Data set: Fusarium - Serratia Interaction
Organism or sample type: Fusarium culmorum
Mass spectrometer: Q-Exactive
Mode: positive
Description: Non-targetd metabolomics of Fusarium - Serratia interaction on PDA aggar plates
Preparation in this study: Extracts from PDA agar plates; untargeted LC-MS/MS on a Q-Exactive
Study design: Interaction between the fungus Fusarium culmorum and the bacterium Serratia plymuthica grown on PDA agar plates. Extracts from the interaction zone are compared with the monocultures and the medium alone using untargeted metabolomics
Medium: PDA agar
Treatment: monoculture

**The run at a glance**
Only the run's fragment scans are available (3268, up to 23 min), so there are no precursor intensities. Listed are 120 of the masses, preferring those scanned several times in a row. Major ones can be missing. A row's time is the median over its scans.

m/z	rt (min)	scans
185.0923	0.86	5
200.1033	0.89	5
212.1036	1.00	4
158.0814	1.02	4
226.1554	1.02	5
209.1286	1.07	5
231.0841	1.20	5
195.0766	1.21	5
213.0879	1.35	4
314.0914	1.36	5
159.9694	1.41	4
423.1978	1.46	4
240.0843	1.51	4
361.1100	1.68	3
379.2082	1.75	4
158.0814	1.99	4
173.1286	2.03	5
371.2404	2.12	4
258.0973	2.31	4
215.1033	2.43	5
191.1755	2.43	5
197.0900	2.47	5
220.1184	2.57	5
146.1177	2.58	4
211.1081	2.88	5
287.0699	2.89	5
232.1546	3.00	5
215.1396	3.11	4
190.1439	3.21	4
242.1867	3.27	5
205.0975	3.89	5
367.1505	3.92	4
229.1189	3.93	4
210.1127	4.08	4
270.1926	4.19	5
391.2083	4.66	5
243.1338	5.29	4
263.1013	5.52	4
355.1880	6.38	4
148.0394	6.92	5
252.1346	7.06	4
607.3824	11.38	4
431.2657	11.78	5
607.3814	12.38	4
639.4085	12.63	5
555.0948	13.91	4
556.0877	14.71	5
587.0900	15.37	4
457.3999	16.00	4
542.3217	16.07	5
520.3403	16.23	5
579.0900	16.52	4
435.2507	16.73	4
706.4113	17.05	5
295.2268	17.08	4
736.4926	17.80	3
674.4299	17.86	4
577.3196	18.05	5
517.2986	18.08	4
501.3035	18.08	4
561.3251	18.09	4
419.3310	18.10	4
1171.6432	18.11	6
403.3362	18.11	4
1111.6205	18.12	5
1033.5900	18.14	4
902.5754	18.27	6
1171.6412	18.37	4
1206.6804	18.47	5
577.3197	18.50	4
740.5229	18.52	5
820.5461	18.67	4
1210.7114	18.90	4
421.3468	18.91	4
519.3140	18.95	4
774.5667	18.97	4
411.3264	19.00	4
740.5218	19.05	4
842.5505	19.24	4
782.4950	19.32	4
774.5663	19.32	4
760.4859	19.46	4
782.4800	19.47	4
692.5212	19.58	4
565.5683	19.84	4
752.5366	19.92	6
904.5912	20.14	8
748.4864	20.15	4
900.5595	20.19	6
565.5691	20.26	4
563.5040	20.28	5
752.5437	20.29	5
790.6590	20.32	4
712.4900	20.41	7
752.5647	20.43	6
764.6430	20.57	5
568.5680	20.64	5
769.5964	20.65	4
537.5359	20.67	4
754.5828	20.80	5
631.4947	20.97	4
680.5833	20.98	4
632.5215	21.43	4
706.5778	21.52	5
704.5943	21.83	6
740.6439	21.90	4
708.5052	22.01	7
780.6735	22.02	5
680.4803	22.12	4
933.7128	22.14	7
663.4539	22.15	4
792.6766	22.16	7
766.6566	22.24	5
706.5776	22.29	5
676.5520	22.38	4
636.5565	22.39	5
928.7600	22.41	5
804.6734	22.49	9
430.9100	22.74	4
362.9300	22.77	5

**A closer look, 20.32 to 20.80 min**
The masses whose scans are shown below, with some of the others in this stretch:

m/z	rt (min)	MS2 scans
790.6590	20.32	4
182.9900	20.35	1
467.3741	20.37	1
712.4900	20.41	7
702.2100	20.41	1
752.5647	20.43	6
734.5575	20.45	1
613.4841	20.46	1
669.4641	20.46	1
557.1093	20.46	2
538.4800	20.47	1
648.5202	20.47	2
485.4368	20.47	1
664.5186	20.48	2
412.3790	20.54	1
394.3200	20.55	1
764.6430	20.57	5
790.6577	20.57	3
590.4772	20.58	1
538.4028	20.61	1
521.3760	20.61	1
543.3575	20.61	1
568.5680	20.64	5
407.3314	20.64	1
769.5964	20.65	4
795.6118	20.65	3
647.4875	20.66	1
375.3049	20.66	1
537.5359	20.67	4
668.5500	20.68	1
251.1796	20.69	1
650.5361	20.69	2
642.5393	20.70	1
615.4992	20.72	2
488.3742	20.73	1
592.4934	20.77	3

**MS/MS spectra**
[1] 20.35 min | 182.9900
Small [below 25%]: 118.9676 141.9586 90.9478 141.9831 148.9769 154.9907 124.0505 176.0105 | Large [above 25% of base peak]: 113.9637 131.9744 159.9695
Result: Reads as inorganic or metal-containing ion.

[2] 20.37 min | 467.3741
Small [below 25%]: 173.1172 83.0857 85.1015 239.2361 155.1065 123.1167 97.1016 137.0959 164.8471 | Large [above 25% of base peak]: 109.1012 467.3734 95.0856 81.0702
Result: Best ion formula, uncertain: C28H51O5+.
Peak assignments: 81.0702 C6H9+ | 83.0857 C6H11+ | 85.1015 C6H13+ | 95.0856 C7H11+ | 97.1016 C7H13+ | 109.1012 C8H13+ | 123.1167 C9H15+ | 137.0959 C9H13O+ | 155.1065 C9H15O2+ | 173.1172 C9H17O3+ | 239.2361 C16H31O+ | 467.3734 precursor

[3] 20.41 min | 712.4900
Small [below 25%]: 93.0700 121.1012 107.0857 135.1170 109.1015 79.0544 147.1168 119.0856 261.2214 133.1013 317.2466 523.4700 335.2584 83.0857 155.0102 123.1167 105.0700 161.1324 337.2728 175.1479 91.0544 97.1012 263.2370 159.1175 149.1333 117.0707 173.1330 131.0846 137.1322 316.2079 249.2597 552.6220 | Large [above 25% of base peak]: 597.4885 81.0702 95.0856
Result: The ion is C39H71NO8P+. Class: Glycerophospholipids.
Peak assignments: 79.0544 C6H7+ | 81.0702 C6H9+ | 83.0857 C6H11+ | 93.0700 C7H9+ | 95.0856 C7H11+ | 105.0700 C8H9+ | 107.0857 C8H11+ | 109.1015 C8H13+ | 119.0856 C9H11+ | 121.1012 C9H13+ | 123.1167 C9H15+ | 133.1013 C10H13+ | 135.1170 C10H15+ | 147.1168 C11H15+ | 155.0102 C3H8O5P+ | 161.1324 C12H17+ | 261.2214 C18H29O+ | 317.2466 C21H33O2+ | 335.2584 C21H35O3+ | 523.4700 C33H63O4+

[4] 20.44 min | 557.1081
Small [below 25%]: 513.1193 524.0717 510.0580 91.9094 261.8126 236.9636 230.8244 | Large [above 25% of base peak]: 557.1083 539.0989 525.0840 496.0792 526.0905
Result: The ion is C30H21O11+.
Peak assignments: 496.0792 C28H16O9+• | 513.1193 C29H21O9+ (loss of CO2) | 524.0717 C29H16O10+• | 525.0840 C29H17O10+ (loss of CH4O) | 526.0905 C29H18O10+• | 539.0989 C30H19O10+ (loss of H2O) | 557.1083 precursor

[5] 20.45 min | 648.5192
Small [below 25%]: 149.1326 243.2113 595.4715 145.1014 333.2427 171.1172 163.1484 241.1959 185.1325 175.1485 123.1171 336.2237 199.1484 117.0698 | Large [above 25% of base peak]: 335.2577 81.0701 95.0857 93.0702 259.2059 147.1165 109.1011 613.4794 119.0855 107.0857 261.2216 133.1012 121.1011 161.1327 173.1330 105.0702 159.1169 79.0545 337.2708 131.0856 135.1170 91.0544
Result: Best ion formula, uncertain: C39H70NO6+.
Peak assignments: 79.0545 C6H7+ | 81.0701 C6H9+ | 91.0544 C7H7+ | 93.0702 C7H9+ | 95.0857 C7H11+ | 105.0702 C8H9+ | 107.0857 C8H11+ | 109.1011 C8H13+ | 117.0698 C9H9+ | 119.0855 C9H11+ | 121.1011 C9H13+ | 123.1171 C9H15+ | 131.0856 C10H11+ | 133.1012 C10H13+ | 135.1170 C10H15+ | 145.1014 C11H13+ | 147.1165 C11H15+ | 149.1326 C11H17+ | 159.1169 C12H15+ | 161.1327 C12H17+ | 163.1484 C12H19+ | 171.1172 C13H15+ | 173.1330 C13H17+ | 175.1485 C13H19+ | 185.1325 C14H17+ | 199.1484 C15H19+ | 241.1959 C18H25+ | 243.2113 C18H27+ | 259.2059 C18H27O+ | 261.2216 C18H29O+ | 333.2427 C21H33O3+ | 335.2577 C21H35O3+ | 595.4715 C39H63O4+ (loss of 2 H2O + NH3)

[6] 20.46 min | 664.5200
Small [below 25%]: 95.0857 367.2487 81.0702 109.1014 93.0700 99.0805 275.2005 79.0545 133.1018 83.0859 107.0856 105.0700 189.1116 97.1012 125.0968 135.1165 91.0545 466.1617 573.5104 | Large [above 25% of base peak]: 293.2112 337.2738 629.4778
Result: Best ion formula, uncertain: C39H70NO7+.
Peak assignments: 79.0545 C6H7+ | 81.0702 C6H9+ | 93.0700 C7H9+ | 95.0857 C7H11+ | 99.0805 C6H11O+ | 109.1014 C8H13+ | 133.1018 C10H13+ | 275.2005 C18H27O2+ | 293.2112 C18H29O3+ | 337.2738 C21H37O3+ | 367.2487 C21H35O5+ | 629.4778 C39H65O6+ (loss of H2O + NH3)

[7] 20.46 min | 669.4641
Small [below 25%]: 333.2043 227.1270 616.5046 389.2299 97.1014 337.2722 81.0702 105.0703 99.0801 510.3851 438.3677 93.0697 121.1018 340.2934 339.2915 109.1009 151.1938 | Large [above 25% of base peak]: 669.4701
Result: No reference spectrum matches. No confident formula. Fragments with one fitting formula: 121.1018 C9H13+, 109.1009 C8H13+, 105.0703 C8H9+, 97.1014 C7H13+, 93.0697 C7H9+, 81.0702 C6H9+.

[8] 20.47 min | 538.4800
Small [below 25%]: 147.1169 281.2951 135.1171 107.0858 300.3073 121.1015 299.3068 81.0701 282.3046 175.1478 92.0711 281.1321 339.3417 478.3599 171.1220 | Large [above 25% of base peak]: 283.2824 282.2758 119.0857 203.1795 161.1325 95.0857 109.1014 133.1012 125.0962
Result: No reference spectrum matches. No confident formula. Fragments with one fitting formula: 161.1325 C12H17+, 147.1169 C11H15+, 135.1171 C10H15+, 133.1012 C10H13+, 125.0962 C8H13O+, 121.1015 C9H13+, 119.0857 C9H11+, 109.1014 C8H13+, 107.0858 C8H11+, 95.0857 C7H11+, 92.0711 C3H10NO2+, 81.0701 C6H9+.

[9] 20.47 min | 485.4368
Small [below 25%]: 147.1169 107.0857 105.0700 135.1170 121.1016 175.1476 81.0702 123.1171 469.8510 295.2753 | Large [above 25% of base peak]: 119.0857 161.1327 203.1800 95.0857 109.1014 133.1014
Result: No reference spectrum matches. Tentative formulas, best first: C33H57O2+ 0.88. Assuming C33H57O2+: fragments: 203.1800 C15H23+, 175.1476 C13H19+, 161.1327 C12H17+, 147.1169 C11H15+, 135.1170 C10H15+, 133.1014 C10H13+, 121.1016 C9H13+, 119.0857 C9H11+, 109.1014 C8H13+, 107.0857 C8H11+, 105.0700 C8H9+, 95.0857 C7H11+, 81.0702 C6H9+.

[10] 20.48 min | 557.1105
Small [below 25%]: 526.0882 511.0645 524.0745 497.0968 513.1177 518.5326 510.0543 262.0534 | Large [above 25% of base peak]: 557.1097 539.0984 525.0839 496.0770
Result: The ion is C30H21O11+.
Peak assignments: 496.0770 C28H16O9+• | 511.0645 C28H15O10+ (loss of C2H6O) | 513.1177 C29H21O9+ (loss of CO2) | 524.0745 C29H16O10+• | 525.0839 C29H17O10+ (loss of CH4O) | 526.0882 C29H18O10+• | 539.0984 C30H19O10+ (loss of H2O) | 557.1097 precursor

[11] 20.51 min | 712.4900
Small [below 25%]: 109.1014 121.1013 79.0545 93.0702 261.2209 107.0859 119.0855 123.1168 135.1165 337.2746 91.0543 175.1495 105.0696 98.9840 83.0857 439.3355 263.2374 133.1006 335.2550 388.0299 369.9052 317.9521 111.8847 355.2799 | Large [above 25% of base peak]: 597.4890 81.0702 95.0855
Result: The ion is C39H71NO8P+. Class: Glycerophospholipids.
Peak assignments: 79.0545 C6H7+ | 81.0702 C6H9+ | 83.0857 C6H11+ | 91.0543 C7H7+ | 93.0702 C7H9+ | 95.0855 C7H11+ | 98.9840 H4O4P+ | 105.0696 C8H9+ | 107.0859 C8H11+ | 109.1014 C8H13+ | 119.0855 C9H11+ | 121.1013 C9H13+ | 123.1168 C9H15+ | 135.1165 C10H15+ | 261.2209 C18H29O+ | 263.2374 C18H31O+ | 337.2746 C21H37O3+ | 439.3355 C26H48O3P+

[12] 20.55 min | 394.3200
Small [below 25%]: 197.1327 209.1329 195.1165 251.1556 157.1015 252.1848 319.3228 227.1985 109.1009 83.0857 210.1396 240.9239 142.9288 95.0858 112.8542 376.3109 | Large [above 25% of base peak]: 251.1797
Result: Best ion formula, uncertain: C28H41O+. What was isolated is the M+1 isotope of that ion.

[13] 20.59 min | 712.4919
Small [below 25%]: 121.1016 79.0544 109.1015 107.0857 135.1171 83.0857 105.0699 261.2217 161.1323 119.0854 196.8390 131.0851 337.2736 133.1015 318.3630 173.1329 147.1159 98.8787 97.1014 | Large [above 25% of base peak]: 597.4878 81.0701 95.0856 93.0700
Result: The ion is C39H71NO8P+. Class: Glycerophospholipids.
Peak assignments: 79.0544 C6H7+ | 81.0701 C6H9+ | 83.0857 C6H11+ | 93.0700 C7H9+ | 95.0856 C7H11+ | 97.1014 C7H13+ | 105.0699 C8H9+ | 107.0857 C8H11+ | 109.1015 C8H13+ | 119.0854 C9H11+ | 121.1016 C9H13+ | 131.0851 C10H11+ | 133.1015 C10H13+ | 135.1171 C10H15+ | 161.1323 C12H17+ | 173.1329 C13H17+ | 261.2217 C18H29O+ | 337.2736 C21H37O3+

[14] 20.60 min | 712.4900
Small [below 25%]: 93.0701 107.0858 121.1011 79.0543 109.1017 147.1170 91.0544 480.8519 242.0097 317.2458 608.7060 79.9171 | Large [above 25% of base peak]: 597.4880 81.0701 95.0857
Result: The ion is C39H71NO8P+.
Peak assignments: 79.0543 C6H7+ | 81.0701 C6H9+ | 91.0544 C7H7+ | 93.0701 C7H9+ | 95.0857 C7H11+ | 107.0858 C8H11+ | 109.1017 C8H13+ | 121.1011 C9H13+ | 147.1170 C11H15+

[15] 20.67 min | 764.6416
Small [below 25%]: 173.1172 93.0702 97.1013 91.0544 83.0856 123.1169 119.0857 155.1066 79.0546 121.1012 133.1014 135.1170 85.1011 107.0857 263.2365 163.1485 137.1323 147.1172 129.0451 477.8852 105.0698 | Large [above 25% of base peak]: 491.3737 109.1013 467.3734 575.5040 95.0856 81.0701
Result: Best ion formula, uncertain: C46H86NO7+.
Peak assignments: 79.0546 C6H7+ | 81.0701 C6H9+ | 83.0856 C6H11+ | 91.0544 C7H7+ | 93.0702 C7H9+ | 95.0856 C7H11+ | 97.1013 C7H13+ | 109.1013 C8H13+ | 119.0857 C9H11+ | 121.1012 C9H13+ | 123.1169 C9H15+ | 155.1066 C9H15O2+ | 173.1172 C9H17O3+ | 467.3734 C28H51O5+ | 491.3737 C30H51O5+ | 575.5040 C37H67O4+

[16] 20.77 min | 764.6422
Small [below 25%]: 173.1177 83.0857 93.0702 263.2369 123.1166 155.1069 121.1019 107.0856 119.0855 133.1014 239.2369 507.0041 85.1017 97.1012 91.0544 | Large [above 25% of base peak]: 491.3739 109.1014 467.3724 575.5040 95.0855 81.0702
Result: Best ion formula, uncertain: C46H86NO7+.
Peak assignments: 81.0702 C6H9+ | 83.0857 C6H11+ | 93.0702 C7H9+ | 95.0855 C7H11+ | 109.1014 C8H13+ | 121.1019 C9H13+ | 123.1166 C9H15+ | 155.1069 C9H15O2+ | 173.1177 C9H17O3+ | 263.2369 C18H31O+ | 467.3724 C28H51O5+ | 491.3739 C30H51O5+ | 575.5040 C37H67O4+

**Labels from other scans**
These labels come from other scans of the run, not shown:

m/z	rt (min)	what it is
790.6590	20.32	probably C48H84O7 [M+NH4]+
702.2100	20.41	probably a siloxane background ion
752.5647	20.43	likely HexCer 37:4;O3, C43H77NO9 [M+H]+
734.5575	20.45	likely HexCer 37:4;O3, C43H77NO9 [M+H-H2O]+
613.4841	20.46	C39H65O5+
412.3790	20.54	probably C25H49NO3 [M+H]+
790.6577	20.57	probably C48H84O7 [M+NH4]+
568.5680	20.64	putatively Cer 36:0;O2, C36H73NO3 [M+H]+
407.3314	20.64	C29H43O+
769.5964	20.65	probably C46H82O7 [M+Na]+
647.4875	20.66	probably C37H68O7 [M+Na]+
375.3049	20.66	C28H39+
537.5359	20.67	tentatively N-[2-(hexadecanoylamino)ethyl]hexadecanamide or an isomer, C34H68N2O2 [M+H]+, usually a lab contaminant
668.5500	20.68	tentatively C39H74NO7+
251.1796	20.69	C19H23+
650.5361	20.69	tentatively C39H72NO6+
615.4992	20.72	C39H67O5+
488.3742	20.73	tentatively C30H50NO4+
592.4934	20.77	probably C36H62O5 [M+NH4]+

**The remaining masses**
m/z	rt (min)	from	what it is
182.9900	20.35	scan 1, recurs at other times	probably an inorganic or metal-containing ion (perhaps background, or a peak's tail)
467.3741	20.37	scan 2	tentatively C28H51O5+
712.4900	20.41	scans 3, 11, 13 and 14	C39H71NO8P+
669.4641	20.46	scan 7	unknown
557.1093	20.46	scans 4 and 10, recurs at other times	C30H21O11+ (perhaps background, or a peak's tail)
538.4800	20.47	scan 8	unknown
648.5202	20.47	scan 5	tentatively C39H70NO6+
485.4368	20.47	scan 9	unknown
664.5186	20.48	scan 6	tentatively C39H70NO7+
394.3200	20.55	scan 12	perhaps an isotope peak of C28H41O+
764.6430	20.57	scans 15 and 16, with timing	probably [M+NH4]+ of the molecule that gives 769.5964 (C46H82O7)
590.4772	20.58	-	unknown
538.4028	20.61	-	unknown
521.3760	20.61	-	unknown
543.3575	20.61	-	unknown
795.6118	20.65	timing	probably [M+Na]+ of the molecule that gives 790.6577 (C48H84O7)
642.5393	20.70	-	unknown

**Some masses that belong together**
- At 20.57 min, 2 masses probably come from one molecule, C48H84O7: 790.6577 [M+NH4]+ and 795.6118 [M+Na]+.
- At 20.65 min, 2 masses probably come from one molecule, C46H82O7: 769.5964 [M+Na]+ and 764.6430 [M+NH4]+.